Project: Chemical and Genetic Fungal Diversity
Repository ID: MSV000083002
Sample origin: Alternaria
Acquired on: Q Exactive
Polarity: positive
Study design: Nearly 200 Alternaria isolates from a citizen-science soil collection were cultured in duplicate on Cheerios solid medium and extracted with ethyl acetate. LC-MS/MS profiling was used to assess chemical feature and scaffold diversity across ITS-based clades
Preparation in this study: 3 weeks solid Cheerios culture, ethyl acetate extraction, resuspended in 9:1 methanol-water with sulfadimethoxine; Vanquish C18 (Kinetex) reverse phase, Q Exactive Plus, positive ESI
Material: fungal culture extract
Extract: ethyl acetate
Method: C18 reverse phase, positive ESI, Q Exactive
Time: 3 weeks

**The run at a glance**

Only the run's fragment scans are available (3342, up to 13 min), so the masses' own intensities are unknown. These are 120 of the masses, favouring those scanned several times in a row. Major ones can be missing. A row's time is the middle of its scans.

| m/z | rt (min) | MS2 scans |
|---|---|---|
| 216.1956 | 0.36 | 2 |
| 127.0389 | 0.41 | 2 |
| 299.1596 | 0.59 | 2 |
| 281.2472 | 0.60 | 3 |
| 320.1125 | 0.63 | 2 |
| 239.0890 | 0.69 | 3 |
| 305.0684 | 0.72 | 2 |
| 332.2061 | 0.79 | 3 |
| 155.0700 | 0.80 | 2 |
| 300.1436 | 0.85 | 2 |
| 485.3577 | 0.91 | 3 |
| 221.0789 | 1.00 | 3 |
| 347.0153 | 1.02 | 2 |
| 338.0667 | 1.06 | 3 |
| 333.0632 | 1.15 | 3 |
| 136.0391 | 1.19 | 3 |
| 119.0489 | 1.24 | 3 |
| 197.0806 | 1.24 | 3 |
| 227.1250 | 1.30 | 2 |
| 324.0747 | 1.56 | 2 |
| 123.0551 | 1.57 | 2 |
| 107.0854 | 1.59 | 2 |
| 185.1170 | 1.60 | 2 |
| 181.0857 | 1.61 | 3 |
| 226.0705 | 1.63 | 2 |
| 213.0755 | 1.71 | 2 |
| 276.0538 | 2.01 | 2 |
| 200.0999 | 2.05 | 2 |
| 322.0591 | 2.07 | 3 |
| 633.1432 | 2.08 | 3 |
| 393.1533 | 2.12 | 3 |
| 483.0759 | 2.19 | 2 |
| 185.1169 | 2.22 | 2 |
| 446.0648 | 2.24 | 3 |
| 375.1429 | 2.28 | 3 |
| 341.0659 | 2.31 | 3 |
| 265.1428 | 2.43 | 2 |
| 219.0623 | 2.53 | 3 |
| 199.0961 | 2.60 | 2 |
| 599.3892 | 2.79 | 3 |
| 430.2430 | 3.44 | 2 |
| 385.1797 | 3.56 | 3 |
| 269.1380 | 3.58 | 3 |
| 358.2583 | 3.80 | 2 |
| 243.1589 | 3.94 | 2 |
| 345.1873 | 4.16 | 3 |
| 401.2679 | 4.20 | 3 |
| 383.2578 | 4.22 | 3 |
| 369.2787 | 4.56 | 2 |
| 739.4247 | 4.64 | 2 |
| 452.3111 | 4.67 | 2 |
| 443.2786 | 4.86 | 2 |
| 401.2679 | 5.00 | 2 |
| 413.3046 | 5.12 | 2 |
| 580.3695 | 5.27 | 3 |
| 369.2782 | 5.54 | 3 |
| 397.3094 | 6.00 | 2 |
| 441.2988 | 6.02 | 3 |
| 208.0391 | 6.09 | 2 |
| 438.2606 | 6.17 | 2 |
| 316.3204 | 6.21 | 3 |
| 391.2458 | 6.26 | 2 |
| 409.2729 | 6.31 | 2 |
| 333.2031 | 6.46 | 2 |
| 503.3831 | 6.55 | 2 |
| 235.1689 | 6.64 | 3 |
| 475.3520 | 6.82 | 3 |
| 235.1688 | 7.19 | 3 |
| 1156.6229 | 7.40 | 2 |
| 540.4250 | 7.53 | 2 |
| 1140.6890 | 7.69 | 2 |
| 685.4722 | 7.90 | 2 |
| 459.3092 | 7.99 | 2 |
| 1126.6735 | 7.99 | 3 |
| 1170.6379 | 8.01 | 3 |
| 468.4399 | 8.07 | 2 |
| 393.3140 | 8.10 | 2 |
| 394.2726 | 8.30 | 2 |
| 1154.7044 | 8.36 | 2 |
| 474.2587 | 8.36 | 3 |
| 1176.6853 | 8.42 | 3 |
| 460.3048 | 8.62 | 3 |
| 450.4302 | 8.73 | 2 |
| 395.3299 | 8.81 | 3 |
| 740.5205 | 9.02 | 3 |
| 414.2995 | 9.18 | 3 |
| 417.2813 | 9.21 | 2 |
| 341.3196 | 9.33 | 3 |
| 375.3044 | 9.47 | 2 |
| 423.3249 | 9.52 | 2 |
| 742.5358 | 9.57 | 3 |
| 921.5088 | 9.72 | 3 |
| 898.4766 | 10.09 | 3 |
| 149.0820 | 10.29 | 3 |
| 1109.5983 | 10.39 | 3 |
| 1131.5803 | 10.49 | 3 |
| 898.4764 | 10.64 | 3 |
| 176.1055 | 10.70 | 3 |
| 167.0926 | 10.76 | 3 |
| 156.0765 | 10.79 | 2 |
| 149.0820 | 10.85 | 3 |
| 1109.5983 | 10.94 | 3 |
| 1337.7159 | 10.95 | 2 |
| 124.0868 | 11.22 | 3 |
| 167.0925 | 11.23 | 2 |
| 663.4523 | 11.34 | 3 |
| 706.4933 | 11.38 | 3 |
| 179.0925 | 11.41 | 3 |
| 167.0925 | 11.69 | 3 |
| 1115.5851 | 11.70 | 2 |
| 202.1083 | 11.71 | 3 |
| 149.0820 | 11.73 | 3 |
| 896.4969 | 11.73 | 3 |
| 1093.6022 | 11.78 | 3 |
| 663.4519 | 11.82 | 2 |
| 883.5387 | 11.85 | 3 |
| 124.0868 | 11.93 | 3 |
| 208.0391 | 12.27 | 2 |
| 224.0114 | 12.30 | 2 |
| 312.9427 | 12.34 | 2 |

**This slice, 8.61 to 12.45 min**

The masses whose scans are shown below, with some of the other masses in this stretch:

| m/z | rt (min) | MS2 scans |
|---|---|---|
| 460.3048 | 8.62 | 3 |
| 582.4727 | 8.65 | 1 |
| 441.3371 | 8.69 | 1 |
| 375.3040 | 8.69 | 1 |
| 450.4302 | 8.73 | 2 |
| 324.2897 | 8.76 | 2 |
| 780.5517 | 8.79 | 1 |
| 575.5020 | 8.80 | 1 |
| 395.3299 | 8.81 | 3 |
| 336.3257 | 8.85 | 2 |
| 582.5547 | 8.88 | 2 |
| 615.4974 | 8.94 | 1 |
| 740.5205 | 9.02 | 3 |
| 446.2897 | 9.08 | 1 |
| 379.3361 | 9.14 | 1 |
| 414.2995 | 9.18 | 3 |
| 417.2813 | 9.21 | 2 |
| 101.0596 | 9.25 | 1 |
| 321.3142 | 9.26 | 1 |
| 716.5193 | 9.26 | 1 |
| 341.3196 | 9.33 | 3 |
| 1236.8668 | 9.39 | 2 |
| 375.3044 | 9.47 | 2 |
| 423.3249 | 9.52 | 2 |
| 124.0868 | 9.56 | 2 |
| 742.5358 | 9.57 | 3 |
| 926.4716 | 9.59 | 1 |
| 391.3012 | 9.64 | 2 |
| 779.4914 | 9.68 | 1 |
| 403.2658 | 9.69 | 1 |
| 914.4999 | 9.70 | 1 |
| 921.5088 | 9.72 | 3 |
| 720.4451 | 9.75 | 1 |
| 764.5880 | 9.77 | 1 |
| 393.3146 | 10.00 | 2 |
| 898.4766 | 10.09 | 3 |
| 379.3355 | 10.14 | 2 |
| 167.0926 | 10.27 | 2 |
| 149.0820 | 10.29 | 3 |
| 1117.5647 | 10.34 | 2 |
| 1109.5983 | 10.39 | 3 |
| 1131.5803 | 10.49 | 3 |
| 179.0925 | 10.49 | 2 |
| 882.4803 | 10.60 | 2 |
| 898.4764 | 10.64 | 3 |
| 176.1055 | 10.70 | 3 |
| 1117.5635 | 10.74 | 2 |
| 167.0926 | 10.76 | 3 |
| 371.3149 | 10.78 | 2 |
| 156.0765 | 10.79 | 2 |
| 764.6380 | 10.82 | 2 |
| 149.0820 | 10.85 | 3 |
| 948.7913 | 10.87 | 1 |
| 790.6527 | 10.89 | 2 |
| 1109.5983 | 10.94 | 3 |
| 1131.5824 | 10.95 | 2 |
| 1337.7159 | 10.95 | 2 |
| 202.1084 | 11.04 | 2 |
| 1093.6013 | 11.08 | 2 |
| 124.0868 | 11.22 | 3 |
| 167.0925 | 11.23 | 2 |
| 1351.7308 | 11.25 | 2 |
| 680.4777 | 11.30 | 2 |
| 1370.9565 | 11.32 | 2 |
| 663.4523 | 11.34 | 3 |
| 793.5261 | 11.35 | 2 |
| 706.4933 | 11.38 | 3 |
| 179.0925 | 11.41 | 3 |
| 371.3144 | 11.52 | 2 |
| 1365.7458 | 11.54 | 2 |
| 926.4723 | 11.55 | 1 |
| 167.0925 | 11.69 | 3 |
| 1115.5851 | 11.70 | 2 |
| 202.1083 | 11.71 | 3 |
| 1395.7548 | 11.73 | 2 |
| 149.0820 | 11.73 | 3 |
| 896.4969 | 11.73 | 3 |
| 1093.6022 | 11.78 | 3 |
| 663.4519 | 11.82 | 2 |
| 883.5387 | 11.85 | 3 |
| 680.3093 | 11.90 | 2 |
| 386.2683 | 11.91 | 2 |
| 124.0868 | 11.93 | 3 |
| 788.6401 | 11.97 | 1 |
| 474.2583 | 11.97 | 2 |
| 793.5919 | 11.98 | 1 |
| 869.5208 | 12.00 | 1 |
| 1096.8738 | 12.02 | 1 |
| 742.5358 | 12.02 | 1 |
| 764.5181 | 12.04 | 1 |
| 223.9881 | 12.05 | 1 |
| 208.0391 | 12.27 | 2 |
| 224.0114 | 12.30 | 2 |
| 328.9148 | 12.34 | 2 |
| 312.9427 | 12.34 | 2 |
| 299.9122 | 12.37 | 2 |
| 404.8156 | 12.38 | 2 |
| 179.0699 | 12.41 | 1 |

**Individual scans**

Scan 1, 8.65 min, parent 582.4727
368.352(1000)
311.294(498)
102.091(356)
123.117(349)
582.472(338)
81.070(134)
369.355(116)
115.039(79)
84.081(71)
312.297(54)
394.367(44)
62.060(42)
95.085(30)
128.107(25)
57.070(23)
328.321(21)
The ion is C34H64NO6+.
Annotated peaks:
  m/z 582.472 C34H64NO6+ (precursor)
  m/z 394.367 C25H48NO2+
  m/z 368.352 C23H46NO2+
  m/z 311.294 C20H39O2+
  m/z 123.117 C9H15+
  m/z 115.039 C5H7O3+
  m/z 102.091 C5H12NO+
  m/z 84.081 C5H10N+
  m/z 81.070 C6H9+
  m/z 62.060 C2H8NO+

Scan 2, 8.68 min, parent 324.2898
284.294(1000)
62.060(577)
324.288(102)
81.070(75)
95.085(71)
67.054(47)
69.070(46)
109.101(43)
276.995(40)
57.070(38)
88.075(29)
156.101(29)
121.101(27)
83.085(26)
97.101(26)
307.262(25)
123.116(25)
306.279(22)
[M+H]+ of NAE 18:2, C20H37NO2 (rule-based lipid annotation).
Annotated peaks:
  m/z 324.288 C20H38NO2+ (precursor)
  m/z 109.101 C8H13+
  m/z 95.085 C7H11+
  m/z 81.070 C6H9+
  m/z 69.070 C5H9+
  m/z 67.054 C5H7+
  m/z 62.060 C2H8NO+

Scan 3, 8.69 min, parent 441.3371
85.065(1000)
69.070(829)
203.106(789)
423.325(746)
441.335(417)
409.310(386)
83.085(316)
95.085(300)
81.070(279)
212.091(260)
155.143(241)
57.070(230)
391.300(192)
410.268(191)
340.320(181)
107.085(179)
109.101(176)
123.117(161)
The ion is C29H45O3+.
Annotated peaks:
  m/z 441.335 C29H45O3+ (precursor)
  m/z 423.325 C29H43O2+ (loss of H2O)
  m/z 409.310 C28H41O2+ (loss of CH4O)
  m/z 391.300 C28H39O+
  m/z 203.106 C13H15O2+
  m/z 155.143 C10H19O+
  m/z 123.117 C9H15+
  m/z 109.101 C8H13+
  m/z 107.085 C8H11+
  m/z 95.085 C7H11+
  m/z 85.065 C5H9O+
  m/z 83.085 C6H11+
  m/z 81.070 C6H9+
  m/z 69.070 C5H9+
  m/z 57.070 C4H9+

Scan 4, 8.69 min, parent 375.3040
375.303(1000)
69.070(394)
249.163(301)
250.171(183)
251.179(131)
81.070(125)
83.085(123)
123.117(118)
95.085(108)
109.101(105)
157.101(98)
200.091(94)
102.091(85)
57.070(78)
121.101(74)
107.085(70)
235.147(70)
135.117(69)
The ion is C28H39+.
Annotated peaks:
  m/z 375.303 C28H39+ (precursor)
  m/z 251.179 C19H23+
  m/z 250.171 C19H22+•
  m/z 249.163 C19H21+
  m/z 235.147 C18H19+
  m/z 157.101 C12H13+
  m/z 135.117 C10H15+
  m/z 123.117 C9H15+
  m/z 121.101 C9H13+
  m/z 109.101 C8H13+
  m/z 107.085 C8H11+
  m/z 95.085 C7H11+
  m/z 83.085 C6H11+
  m/z 81.070 C6H9+
  m/z 69.070 C5H9+
  m/z 57.070 C4H9+

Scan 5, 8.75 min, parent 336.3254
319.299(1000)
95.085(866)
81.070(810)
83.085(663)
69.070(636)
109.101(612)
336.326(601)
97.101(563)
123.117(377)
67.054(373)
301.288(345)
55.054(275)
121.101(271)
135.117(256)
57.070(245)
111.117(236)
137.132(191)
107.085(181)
Ion C22H42NO+, likely [M+H]+ of C22H41NO; structure open.
Annotated peaks:
  m/z 336.326 C22H42NO+ (precursor)
  m/z 319.299 C22H39O+ (loss of NH3)
  m/z 301.288 C22H37+ (loss of H2O + NH3)
  m/z 137.132 C10H17+
  m/z 135.117 C10H15+
  m/z 123.117 C9H15+
  m/z 121.101 C9H13+
  m/z 111.117 C8H15+
  m/z 109.101 C8H13+
  m/z 107.085 C8H11+
  m/z 97.101 C7H13+
  m/z 95.085 C7H11+
  m/z 83.085 C6H11+
  m/z 81.070 C6H9+
  m/z 69.070 C5H9+
  m/z 67.054 C5H7+
  m/z 57.070 C4H9+
  m/z 55.054 C4H7+

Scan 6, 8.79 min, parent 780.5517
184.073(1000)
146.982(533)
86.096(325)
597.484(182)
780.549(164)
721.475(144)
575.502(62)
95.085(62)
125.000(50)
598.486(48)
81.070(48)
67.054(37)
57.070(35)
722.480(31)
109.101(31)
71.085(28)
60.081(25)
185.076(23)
The ion is C42H80NNaO8P+. Class: Glycerophospholipids.
Annotated peaks:
  m/z 780.549 C42H80NNaO8P+ (precursor)
  m/z 721.475 C39H71NaO8P+ (loss of C3H9N)
  m/z 146.982 C2H5NaO4P+
  m/z 95.085 C7H11+
  m/z 86.096 C5H12N+
  m/z 81.070 C6H9+

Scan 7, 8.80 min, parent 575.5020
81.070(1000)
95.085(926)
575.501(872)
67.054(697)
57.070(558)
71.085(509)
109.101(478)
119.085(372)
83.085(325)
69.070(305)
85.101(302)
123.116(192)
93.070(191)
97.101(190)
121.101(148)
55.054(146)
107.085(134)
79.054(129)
Ion C37H67O4+, likely [M+H-H2O]+ of C37H68O5; structure open. Class: Glycerolipids.
Annotated peaks:
  m/z 575.501 C37H67O4+ (precursor)
  m/z 123.116 C9H15+
  m/z 121.101 C9H13+
  m/z 119.085 C9H11+
  m/z 109.101 C8H13+
  m/z 107.085 C8H11+
  m/z 97.101 C7H13+
  m/z 95.085 C7H11+
  m/z 93.070 C7H9+
  m/z 85.101 C6H13+
  m/z 83.085 C6H11+
  m/z 81.070 C6H9+
  m/z 79.054 C6H7+
  m/z 71.085 C5H11+
  m/z 69.070 C5H9+
  m/z 67.054 C5H7+
  m/z 57.070 C4H9+
  m/z 55.054 C4H7+

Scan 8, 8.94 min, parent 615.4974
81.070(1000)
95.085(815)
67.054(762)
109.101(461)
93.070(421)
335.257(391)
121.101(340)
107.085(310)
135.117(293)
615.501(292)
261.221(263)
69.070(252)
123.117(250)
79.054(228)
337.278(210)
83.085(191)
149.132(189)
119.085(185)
The ion is C39H67O5+. Class: Glycerolipids.
Annotated peaks:
  m/z 615.501 C39H67O5+ (precursor)
  m/z 335.257 C21H35O3+
  m/z 261.221 C18H29O+
  m/z 149.132 C11H17+
  m/z 135.117 C10H15+
  m/z 123.117 C9H15+
  m/z 121.101 C9H13+
  m/z 119.085 C9H11+
  m/z 109.101 C8H13+
  m/z 107.085 C8H11+
  m/z 95.085 C7H11+
  m/z 93.070 C7H9+
  m/z 83.085 C6H11+
  m/z 81.070 C6H9+
  m/z 79.054 C6H7+
  m/z 69.070 C5H9+
  m/z 67.054 C5H7+

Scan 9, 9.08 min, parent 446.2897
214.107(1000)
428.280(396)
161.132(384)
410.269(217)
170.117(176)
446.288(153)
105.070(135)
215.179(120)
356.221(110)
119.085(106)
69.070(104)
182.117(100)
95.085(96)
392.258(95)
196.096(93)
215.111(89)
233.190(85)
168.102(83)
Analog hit: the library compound | CCC(C)c1c(O)c(C(=O)C2C3C(C)CC(C)CC3C=CC2C2(C)OC2C)c(O)n1C | [M+H]+ | delta +15.9949 | +O. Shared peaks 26, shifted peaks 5. Ion C26H40NO5+, neutral C26H39NO5. The scaffold is a hypothesis.
Annotated peaks:
  m/z 446.288 C26H40NO5+ (precursor)
  m/z 428.280 C26H38NO4+ (loss of H2O)
  m/z 410.269 C26H36NO3+ (loss of 2 H2O)
  m/z 356.221 C22H30NO3+ (loss of C4H10O2)
  m/z 233.190 C16H25O+
  m/z 215.179 C16H23+
  m/z 214.107 C10H16NO4+
  m/z 196.096 C10H14NO3+
  m/z 182.117 C10H16NO2+
  m/z 170.117 C9H16NO2+
  m/z 168.102 C9H14NO2+
  m/z 161.132 C12H17+
  m/z 119.085 C9H11+
  m/z 105.070 C8H9+
  m/z 95.085 C7H11+
  m/z 69.070 C5H9+

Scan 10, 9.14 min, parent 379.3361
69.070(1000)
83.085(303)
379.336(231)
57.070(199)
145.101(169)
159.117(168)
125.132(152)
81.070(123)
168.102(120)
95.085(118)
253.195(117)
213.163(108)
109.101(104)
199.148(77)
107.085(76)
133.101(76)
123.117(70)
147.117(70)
The ion is C28H43+. Class: Steroids and steroid derivatives.
Annotated peaks:
  m/z 379.336 C28H43+ (precursor)
  m/z 253.195 C19H25+
  m/z 213.163 C16H21+
  m/z 199.148 C15H19+
  m/z 159.117 C12H15+
  m/z 147.117 C11H15+
  m/z 145.101 C11H13+
  m/z 133.101 C10H13+
  m/z 125.132 C9H17+
  m/z 123.117 C9H15+
  m/z 109.101 C8H13+
  m/z 107.085 C8H11+
  m/z 95.085 C7H11+
  m/z 83.085 C6H11+
  m/z 81.070 C6H9+
  m/z 69.070 C5H9+
  m/z 57.070 C4H9+
Candidates, with the chance of each:
  0.26 Ergosterol, CC(C)C(C)C=CC(C)C1CCC2C3=CC=C4CC(O)CCC4(C)C3CCC21C as [M+H-H2O]+
  0.08 CC(C)C(C)C=CC(C)C1CCC2C3C(O)C=C4CC(O)CCC4(C)C3CCC12C as [M+H-2H2O]+
  0.04 CC1=C(C=CC2=CCCC3(C)C2CCC3C(C)C=CC(C)C(C)C)CC(O)CC1 as [M+H-H2O]+
  0.03 ergosta-7,22-diene-3beta,6beta-diol, CC(C)C(C)C=CC(C)C1CCC2C3=CC(O)C4CC(O)CCC4(C)C3CCC21C as [M+H-2H2O]+
  0.59 none of these

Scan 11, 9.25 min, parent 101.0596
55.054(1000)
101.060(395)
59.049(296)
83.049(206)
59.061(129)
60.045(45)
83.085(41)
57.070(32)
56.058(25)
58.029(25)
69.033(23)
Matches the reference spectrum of 5-valerolactone. Formula C5H8O2, ion [M+H]+, structure O=C1CCCCO1. Compound class: Lactones.
Annotated peaks:
  m/z 101.060 C5H9O2+ (precursor)
  m/z 83.049 C5H7O+ (loss of H2O)
  m/z 59.049 C3H7O+ (loss of C2H2O)
  m/z 55.054 C4H7+ (loss of CH2O2)

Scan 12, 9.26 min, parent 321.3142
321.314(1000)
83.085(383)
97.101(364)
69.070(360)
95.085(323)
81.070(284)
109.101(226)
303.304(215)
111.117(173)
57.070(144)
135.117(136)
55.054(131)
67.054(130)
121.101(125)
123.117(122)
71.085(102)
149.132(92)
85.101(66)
The ion is C22H41O+. Class: Fatty Acyls.
Annotated peaks:
  m/z 321.314 C22H41O+ (precursor)
  m/z 303.304 C22H39+ (loss of H2O)
  m/z 149.132 C11H17+
  m/z 135.117 C10H15+
  m/z 123.117 C9H15+
  m/z 121.101 C9H13+
  m/z 111.117 C8H15+
  m/z 109.101 C8H13+
  m/z 97.101 C7H13+
  m/z 95.085 C7H11+
  m/z 85.101 C6H13+
  m/z 83.085 C6H11+
  m/z 81.070 C6H9+
  m/z 71.085 C5H11+
  m/z 69.070 C5H9+
  m/z 67.054 C5H7+
  m/z 57.070 C4H9+
  m/z 55.054 C4H7+

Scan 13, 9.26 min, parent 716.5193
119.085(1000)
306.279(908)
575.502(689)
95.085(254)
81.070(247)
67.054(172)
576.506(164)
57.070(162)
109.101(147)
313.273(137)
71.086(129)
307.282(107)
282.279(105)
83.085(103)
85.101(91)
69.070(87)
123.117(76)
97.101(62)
Lipid: PE 34:2 (C39H74NO8P, [M+H]+).
Annotated peaks:
  m/z 575.502 C37H67O4+
  m/z 313.273 C19H37O3+
  m/z 306.279 C20H36NO+
  m/z 282.279 C18H36NO+
  m/z 123.117 C9H15+
  m/z 119.085 C9H11+
  m/z 109.101 C8H13+
  m/z 97.101 C7H13+
  m/z 95.085 C7H11+
  m/z 85.101 C6H13+
  m/z 83.085 C6H11+
  m/z 81.070 C6H9+
  m/z 71.086 C5H11+
  m/z 69.070 C5H9+
  m/z 67.054 C5H7+
  m/z 57.070 C4H9+

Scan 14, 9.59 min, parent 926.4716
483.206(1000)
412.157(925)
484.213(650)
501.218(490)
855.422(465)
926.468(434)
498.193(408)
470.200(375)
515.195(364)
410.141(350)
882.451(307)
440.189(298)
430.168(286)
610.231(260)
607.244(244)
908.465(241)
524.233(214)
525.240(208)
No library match. Formula: undetermined.

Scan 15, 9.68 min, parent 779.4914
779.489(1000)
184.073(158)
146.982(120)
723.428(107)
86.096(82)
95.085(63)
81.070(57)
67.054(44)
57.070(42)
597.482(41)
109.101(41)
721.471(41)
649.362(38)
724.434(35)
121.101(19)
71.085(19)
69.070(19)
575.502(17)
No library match. Formula: undetermined. Precursor loses C4H8 to 723.428. By mass alone: 121.101 C9H13+, 109.101 C8H13+, 95.085 C7H11+, 86.096 C5H12N+, 81.070 C6H9+, 71.085 C5H11+, 69.070 C5H9+, 67.054 C5H7+, 57.070 C4H9+.

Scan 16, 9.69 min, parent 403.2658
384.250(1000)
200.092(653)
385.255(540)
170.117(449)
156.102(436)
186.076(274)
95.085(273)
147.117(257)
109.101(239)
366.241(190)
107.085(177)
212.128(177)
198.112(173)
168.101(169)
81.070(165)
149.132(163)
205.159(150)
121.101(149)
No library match. Formula: undetermined. Precursor loses H2O to 385.255. By mass alone: 170.117 C9H16NO2+, 156.102 C8H14NO2+, 149.132 C11H17+, 147.117 C11H15+, 121.101 C9H13+, 109.101 C8H13+, 107.085 C8H11+, 95.085 C7H11+, 81.070 C6H9+.

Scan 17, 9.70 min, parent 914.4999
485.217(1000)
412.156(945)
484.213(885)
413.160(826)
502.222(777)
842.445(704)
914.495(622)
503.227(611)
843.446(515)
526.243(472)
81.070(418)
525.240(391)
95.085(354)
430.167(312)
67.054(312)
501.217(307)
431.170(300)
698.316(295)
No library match. Formula: undetermined. By mass alone: 95.085 C7H11+, 81.070 C6H9+, 67.054 C5H7+.

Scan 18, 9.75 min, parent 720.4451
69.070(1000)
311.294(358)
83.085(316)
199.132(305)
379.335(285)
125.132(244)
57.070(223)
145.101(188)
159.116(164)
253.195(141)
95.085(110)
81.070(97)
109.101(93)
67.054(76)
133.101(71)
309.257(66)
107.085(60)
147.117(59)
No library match. Candidate ion formulas, none certain: C43H62NO8+, score 0.38; C36H67NO11P+, score 0.21. By mass alone: 159.116 C12H15+, 147.117 C11H15+, 145.101 C11H13+, 133.101 C10H13+, 125.132 C9H17+, 109.101 C8H13+, 107.085 C8H11+, 95.085 C7H11+, 83.085 C6H11+, 81.070 C6H9+, 69.070 C5H9+, 67.054 C5H7+, 57.070 C4H9+.

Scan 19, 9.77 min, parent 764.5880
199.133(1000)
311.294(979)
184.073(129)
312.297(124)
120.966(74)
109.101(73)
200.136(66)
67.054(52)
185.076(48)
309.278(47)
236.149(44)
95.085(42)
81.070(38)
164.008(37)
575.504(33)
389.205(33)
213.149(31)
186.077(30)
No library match. Formula: undetermined. By mass alone: 109.101 C8H13+, 67.054 C5H7+.

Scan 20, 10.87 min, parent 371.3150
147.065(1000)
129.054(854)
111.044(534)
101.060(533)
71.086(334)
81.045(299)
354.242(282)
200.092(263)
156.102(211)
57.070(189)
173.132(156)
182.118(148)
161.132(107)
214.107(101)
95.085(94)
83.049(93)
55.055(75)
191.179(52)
[M+H]+ of C22H42O4, probably Di(2-ethylhexyl) adipate, CCCCC(CC)COC(=O)CCCCC(=O)OCC(CC)CCCC. Class: Fatty Acyls.
Annotated peaks:
  m/z 191.179 C14H23+
  m/z 173.132 C13H17+
  m/z 161.132 C12H17+
  m/z 147.065 C6H11O4+
  m/z 129.054 C6H9O3+
  m/z 111.044 C6H7O2+
  m/z 101.060 C5H9O2+
  m/z 95.085 C7H11+
  m/z 71.086 C5H11+
  m/z 57.070 C4H9+
  m/z 55.055 C4H7+
Candidates for C22H42O4 [M+H]+, with the chance of each:
  0.85 Di(2-ethylhexyl) adipate, CCCCC(CC)COC(=O)CCCCC(=O)OCC(CC)CCCC
  0.15 none of these

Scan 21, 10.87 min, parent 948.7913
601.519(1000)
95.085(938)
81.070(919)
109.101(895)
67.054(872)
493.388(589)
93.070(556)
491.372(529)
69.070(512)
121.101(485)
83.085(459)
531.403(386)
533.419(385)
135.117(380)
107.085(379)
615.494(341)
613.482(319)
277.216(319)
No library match. Formula: undetermined. By mass alone: 135.117 C10H15+, 121.101 C9H13+, 109.101 C8H13+, 107.085 C8H11+, 95.085 C7H11+, 93.070 C7H9+, 83.085 C6H11+, 81.070 C6H9+, 69.070 C5H9+, 67.054 C5H7+.

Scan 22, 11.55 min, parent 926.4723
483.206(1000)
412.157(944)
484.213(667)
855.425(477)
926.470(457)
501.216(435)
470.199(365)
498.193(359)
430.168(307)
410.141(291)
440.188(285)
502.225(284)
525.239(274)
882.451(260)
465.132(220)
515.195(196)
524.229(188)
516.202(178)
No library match. Formula: undetermined.

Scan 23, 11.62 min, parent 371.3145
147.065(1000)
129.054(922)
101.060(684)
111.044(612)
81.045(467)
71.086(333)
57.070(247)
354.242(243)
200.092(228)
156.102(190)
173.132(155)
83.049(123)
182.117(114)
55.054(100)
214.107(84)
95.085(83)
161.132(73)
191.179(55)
[M+H]+ of C22H42O4, probably Di(2-ethylhexyl) adipate, CCCCC(CC)COC(=O)CCCCC(=O)OCC(CC)CCCC. Class: Fatty Acyls.
Annotated peaks:
  m/z 191.179 C14H23+
  m/z 173.132 C13H17+
  m/z 161.132 C12H17+
  m/z 147.065 C6H11O4+
  m/z 129.054 C6H9O3+
  m/z 111.044 C6H7O2+
  m/z 101.060 C5H9O2+
  m/z 95.085 C7H11+
  m/z 71.086 C5H11+
  m/z 57.070 C4H9+
  m/z 55.054 C4H7+
Candidates for C22H42O4 [M+H]+, with the chance of each:
  0.85 Di(2-ethylhexyl) adipate, CCCCC(CC)COC(=O)CCCCC(=O)OCC(CC)CCCC
  0.15 none of these

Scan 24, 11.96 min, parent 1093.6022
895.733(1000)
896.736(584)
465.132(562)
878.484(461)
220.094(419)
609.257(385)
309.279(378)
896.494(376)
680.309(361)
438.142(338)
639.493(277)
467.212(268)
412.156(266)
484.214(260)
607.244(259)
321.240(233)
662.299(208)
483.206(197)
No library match. Formula: undetermined.

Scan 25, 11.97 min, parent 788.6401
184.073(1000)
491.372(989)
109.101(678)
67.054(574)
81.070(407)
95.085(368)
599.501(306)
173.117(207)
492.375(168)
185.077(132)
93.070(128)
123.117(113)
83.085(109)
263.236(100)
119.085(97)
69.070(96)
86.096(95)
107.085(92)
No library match. Formula: undetermined. By mass alone: 173.117 C9H17O3+, 123.117 C9H15+, 119.085 C9H11+, 109.101 C8H13+, 107.085 C8H11+, 95.085 C7H11+, 93.070 C7H9+, 86.096 C5H12N+, 83.085 C6H11+, 81.070 C6H9+, 69.070 C5H9+, 67.054 C5H7+.

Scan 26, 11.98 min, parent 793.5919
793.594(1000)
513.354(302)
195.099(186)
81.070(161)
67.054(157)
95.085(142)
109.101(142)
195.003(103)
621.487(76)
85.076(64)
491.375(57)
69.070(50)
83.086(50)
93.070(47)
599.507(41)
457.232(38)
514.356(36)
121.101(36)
Ion formula probably C48H82NaO7+.
Annotated peaks:
  m/z 793.594 C48H82NaO7+ (precursor)
  m/z 621.487 C41H65O4+
  m/z 513.354 C30H50NaO5+
  m/z 195.099 C9H16NaO3+
  m/z 121.101 C9H13+
  m/z 109.101 C8H13+
  m/z 95.085 C7H11+
  m/z 93.070 C7H9+
  m/z 83.086 C6H11+
  m/z 81.070 C6H9+
  m/z 69.070 C5H9+
  m/z 67.054 C5H7+

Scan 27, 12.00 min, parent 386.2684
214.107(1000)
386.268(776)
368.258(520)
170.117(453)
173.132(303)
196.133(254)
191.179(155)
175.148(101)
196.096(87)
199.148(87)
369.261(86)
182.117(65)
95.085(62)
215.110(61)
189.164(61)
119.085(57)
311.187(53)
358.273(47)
Ion C24H36NO3+, likely [M+H]+ of C24H35NO3; structure open.
Annotated peaks:
  m/z 386.268 C24H36NO3+ (precursor)
  m/z 368.258 C24H34NO2+ (loss of H2O)
  m/z 358.273 C23H36NO2+ (loss of CO)
  m/z 199.148 C15H19+
  m/z 196.133 C11H18NO2+
  m/z 196.096 C10H14NO3+
  m/z 191.179 C14H23+
  m/z 189.164 C14H21+
  m/z 182.117 C10H16NO2+
  m/z 175.148 C13H19+
  m/z 173.132 C13H17+
  m/z 170.117 C9H16NO2+
  m/z 119.085 C9H11+
  m/z 95.085 C7H11+

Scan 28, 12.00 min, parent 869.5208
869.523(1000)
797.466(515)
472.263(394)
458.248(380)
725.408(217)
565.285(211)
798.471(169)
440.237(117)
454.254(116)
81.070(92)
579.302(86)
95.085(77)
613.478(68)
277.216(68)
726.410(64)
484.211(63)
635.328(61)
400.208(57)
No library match. Formula: undetermined. By mass alone: 95.085 C7H11+, 81.070 C6H9+.

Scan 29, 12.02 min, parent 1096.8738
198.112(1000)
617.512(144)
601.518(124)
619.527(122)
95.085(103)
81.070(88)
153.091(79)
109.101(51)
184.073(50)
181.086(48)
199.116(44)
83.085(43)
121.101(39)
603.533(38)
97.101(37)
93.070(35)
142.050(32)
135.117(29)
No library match. Formula: undetermined. By mass alone: 109.101 C8H13+, 95.085 C7H11+, 81.070 C6H9+.

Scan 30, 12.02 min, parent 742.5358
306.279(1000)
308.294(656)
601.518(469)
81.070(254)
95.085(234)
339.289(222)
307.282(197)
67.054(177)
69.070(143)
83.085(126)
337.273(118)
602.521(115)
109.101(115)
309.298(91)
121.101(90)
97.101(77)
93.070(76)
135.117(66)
Level 3: PE 36:3 | C41H76NO8P | [M+H]+.
Annotated peaks:
  m/z 601.518 C39H69O4+
  m/z 339.289 C21H39O3+
  m/z 337.273 C21H37O3+
  m/z 308.294 C20H38NO+
  m/z 306.279 C20H36NO+
  m/z 135.117 C10H15+
  m/z 121.101 C9H13+
  m/z 109.101 C8H13+
  m/z 97.101 C7H13+
  m/z 95.085 C7H11+
  m/z 93.070 C7H9+
  m/z 83.085 C6H11+
  m/z 81.070 C6H9+
  m/z 69.070 C5H9+
  m/z 67.054 C5H7+

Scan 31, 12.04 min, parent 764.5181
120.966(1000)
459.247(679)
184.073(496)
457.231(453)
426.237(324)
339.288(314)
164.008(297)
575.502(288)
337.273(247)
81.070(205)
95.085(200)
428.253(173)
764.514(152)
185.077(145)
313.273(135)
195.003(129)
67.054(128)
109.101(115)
Elutes with scan 30, and together they fit one molecule, C41H76NO8P, as [M+H]+ there and [M+Na]+ here. So this ion is probably C41H76NNaO8P+.
Annotated peaks:
  m/z 764.514 C41H76NNaO8P+ (precursor)
  m/z 459.247 C21H41NaO7P+
  m/z 457.231 C21H39NaO7P+
  m/z 428.253 C20H40NNaO5P+
  m/z 426.237 C20H38NNaO5P+
  m/z 339.288 C21H39O3+
  m/z 337.273 C21H37O3+
  m/z 313.273 C19H37O3+
  m/z 195.003 C3H9NaO6P+
  m/z 164.008 C2H8NNaO4P+
  m/z 109.101 C8H13+
  m/z 95.085 C7H11+
  m/z 81.070 C6H9+
  m/z 67.054 C5H7+

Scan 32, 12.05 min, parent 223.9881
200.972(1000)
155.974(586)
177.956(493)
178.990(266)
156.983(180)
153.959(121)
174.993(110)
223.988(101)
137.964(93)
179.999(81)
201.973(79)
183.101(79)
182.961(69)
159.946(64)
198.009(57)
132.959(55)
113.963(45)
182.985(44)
Likely inorganic or metal-containing ion.

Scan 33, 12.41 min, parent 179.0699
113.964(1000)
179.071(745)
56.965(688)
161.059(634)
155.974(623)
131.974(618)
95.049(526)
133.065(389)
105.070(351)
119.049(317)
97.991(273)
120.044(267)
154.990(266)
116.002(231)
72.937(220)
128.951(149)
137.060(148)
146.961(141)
Ion C10H11O3+, likely [M+H]+ of C10H10O3; structure open. Some main peaks are unassigned, so the spectrum may be mixed.

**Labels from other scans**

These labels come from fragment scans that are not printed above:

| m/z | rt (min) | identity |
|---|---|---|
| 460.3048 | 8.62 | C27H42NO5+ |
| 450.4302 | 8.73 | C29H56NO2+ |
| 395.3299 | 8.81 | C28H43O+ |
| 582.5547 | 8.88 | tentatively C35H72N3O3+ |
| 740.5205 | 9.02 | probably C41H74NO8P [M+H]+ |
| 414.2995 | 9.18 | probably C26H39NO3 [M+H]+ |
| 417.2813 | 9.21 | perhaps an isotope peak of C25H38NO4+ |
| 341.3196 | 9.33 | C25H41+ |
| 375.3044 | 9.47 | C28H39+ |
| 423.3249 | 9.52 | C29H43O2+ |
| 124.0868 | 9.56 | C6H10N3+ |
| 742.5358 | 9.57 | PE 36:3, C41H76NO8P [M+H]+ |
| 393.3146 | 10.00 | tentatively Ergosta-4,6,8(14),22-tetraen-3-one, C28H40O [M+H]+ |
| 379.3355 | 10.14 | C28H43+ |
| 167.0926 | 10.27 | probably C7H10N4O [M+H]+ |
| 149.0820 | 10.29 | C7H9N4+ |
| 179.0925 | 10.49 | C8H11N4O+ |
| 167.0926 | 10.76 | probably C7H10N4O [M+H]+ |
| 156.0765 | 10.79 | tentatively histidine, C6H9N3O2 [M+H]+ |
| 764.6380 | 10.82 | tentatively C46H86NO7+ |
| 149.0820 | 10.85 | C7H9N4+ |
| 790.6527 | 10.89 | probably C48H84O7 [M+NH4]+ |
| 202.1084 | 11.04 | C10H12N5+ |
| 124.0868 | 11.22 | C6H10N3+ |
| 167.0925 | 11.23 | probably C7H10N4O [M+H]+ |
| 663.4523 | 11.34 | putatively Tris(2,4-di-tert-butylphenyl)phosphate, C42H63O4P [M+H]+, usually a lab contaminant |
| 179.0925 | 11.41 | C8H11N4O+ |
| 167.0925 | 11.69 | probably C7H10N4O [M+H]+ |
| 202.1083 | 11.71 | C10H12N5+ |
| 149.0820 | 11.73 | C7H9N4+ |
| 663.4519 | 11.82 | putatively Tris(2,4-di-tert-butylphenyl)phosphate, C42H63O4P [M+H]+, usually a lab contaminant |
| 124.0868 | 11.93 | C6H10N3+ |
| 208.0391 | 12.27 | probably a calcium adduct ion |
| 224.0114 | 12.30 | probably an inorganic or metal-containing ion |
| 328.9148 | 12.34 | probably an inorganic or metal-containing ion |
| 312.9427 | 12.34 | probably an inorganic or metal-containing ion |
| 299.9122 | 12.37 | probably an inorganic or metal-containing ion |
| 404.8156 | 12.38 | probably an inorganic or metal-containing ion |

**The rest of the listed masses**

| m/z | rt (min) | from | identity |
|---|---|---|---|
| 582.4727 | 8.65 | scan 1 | C34H64NO6+ |
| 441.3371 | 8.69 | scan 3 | C29H45O3+ |
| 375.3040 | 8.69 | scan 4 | C28H39+ |
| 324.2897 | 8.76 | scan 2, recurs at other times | NAE 18:2, C20H37NO2 [M+H]+ (perhaps background, or a peak's tail) |
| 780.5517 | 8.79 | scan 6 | C42H80NNaO8P+ |
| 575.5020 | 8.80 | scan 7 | probably C37H68O5 [M+H-H2O]+ |
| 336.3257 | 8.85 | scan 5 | probably C22H41NO [M+H]+ |
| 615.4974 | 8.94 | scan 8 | C39H67O5+ |
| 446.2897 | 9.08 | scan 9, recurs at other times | probably C26H39NO5 [M+H]+ (perhaps background, or a peak's tail) |
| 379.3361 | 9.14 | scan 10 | C28H43+ |
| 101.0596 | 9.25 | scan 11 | putatively 5-valerolactone, C5H8O2 [M+H]+ |
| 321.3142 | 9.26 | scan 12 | C22H41O+ |
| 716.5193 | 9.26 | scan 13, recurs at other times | PE 34:2, C39H74NO8P [M+H]+ (perhaps background, or a peak's tail) |
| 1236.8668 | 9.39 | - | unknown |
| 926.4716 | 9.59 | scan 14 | unknown |
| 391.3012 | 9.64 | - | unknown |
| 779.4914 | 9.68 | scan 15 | unknown |
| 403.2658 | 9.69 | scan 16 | unknown |
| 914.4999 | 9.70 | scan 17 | unknown |
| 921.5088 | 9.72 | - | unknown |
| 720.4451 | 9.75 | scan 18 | unknown |
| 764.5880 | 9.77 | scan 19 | unknown |
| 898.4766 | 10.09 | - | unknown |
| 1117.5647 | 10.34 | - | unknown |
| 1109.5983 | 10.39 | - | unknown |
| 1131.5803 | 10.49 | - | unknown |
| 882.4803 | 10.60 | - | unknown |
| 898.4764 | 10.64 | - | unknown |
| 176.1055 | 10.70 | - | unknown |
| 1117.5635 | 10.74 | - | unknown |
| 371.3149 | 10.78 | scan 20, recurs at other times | likely Di(2-ethylhexyl) adipate, C22H42O4 [M+H]+, usually a lab contaminant (perhaps background, or a peak's tail) |
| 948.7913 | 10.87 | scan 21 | unknown |
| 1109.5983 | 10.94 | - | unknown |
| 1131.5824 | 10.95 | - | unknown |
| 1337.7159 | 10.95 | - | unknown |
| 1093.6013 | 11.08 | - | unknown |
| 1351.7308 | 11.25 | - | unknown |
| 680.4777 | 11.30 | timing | probably [M+NH4]+ of the molecule that gives 663.4523 (putatively Tris(2,4-di-tert-butylphenyl)phosphate), usually a lab contaminant |
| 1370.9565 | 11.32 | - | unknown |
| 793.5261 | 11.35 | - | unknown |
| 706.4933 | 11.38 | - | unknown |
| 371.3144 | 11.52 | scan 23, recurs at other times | likely Di(2-ethylhexyl) adipate, C22H42O4 [M+H]+, usually a lab contaminant (perhaps background, or a peak's tail) |
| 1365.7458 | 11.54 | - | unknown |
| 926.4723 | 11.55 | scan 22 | unknown |
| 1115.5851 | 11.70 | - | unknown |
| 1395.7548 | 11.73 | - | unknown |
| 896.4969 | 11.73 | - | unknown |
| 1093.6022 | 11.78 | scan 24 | unknown |
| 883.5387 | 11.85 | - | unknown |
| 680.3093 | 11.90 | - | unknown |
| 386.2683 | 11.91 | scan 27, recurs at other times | probably C24H35NO3 [M+H]+ (perhaps background, or a peak's tail) |
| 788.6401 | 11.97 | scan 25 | unknown |
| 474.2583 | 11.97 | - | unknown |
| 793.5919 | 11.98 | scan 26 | tentatively C48H82NaO7+ |
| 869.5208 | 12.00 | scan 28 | unknown |
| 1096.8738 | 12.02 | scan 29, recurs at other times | unknown (perhaps background, or a peak's tail) |
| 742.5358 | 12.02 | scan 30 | PE 36:3, C41H76NO8P [M+H]+ |
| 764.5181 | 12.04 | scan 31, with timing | probably [M+Na]+ of the molecule that gives 742.5358 (PE 36:3) |
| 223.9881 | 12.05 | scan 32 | probably an inorganic or metal-containing ion |
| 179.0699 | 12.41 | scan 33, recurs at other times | probably C10H10O3 [M+H]+ (the spectrum may be mixed) (perhaps background, or a peak's tail) |

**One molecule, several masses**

- At 11.34 min, 2 masses probably come from one molecule, putatively Tris(2,4-di-tert-butylphenyl)phosphate (C42H63O4P), usually a lab contaminant: 663.4523 [M+H]+ and 680.4777 [M+NH4]+.
- At 12.02 min, 2 masses probably come from one molecule, PE 36:3 (C41H76NO8P): 742.5358 [M+H]+ and 764.5181 [M+Na]+.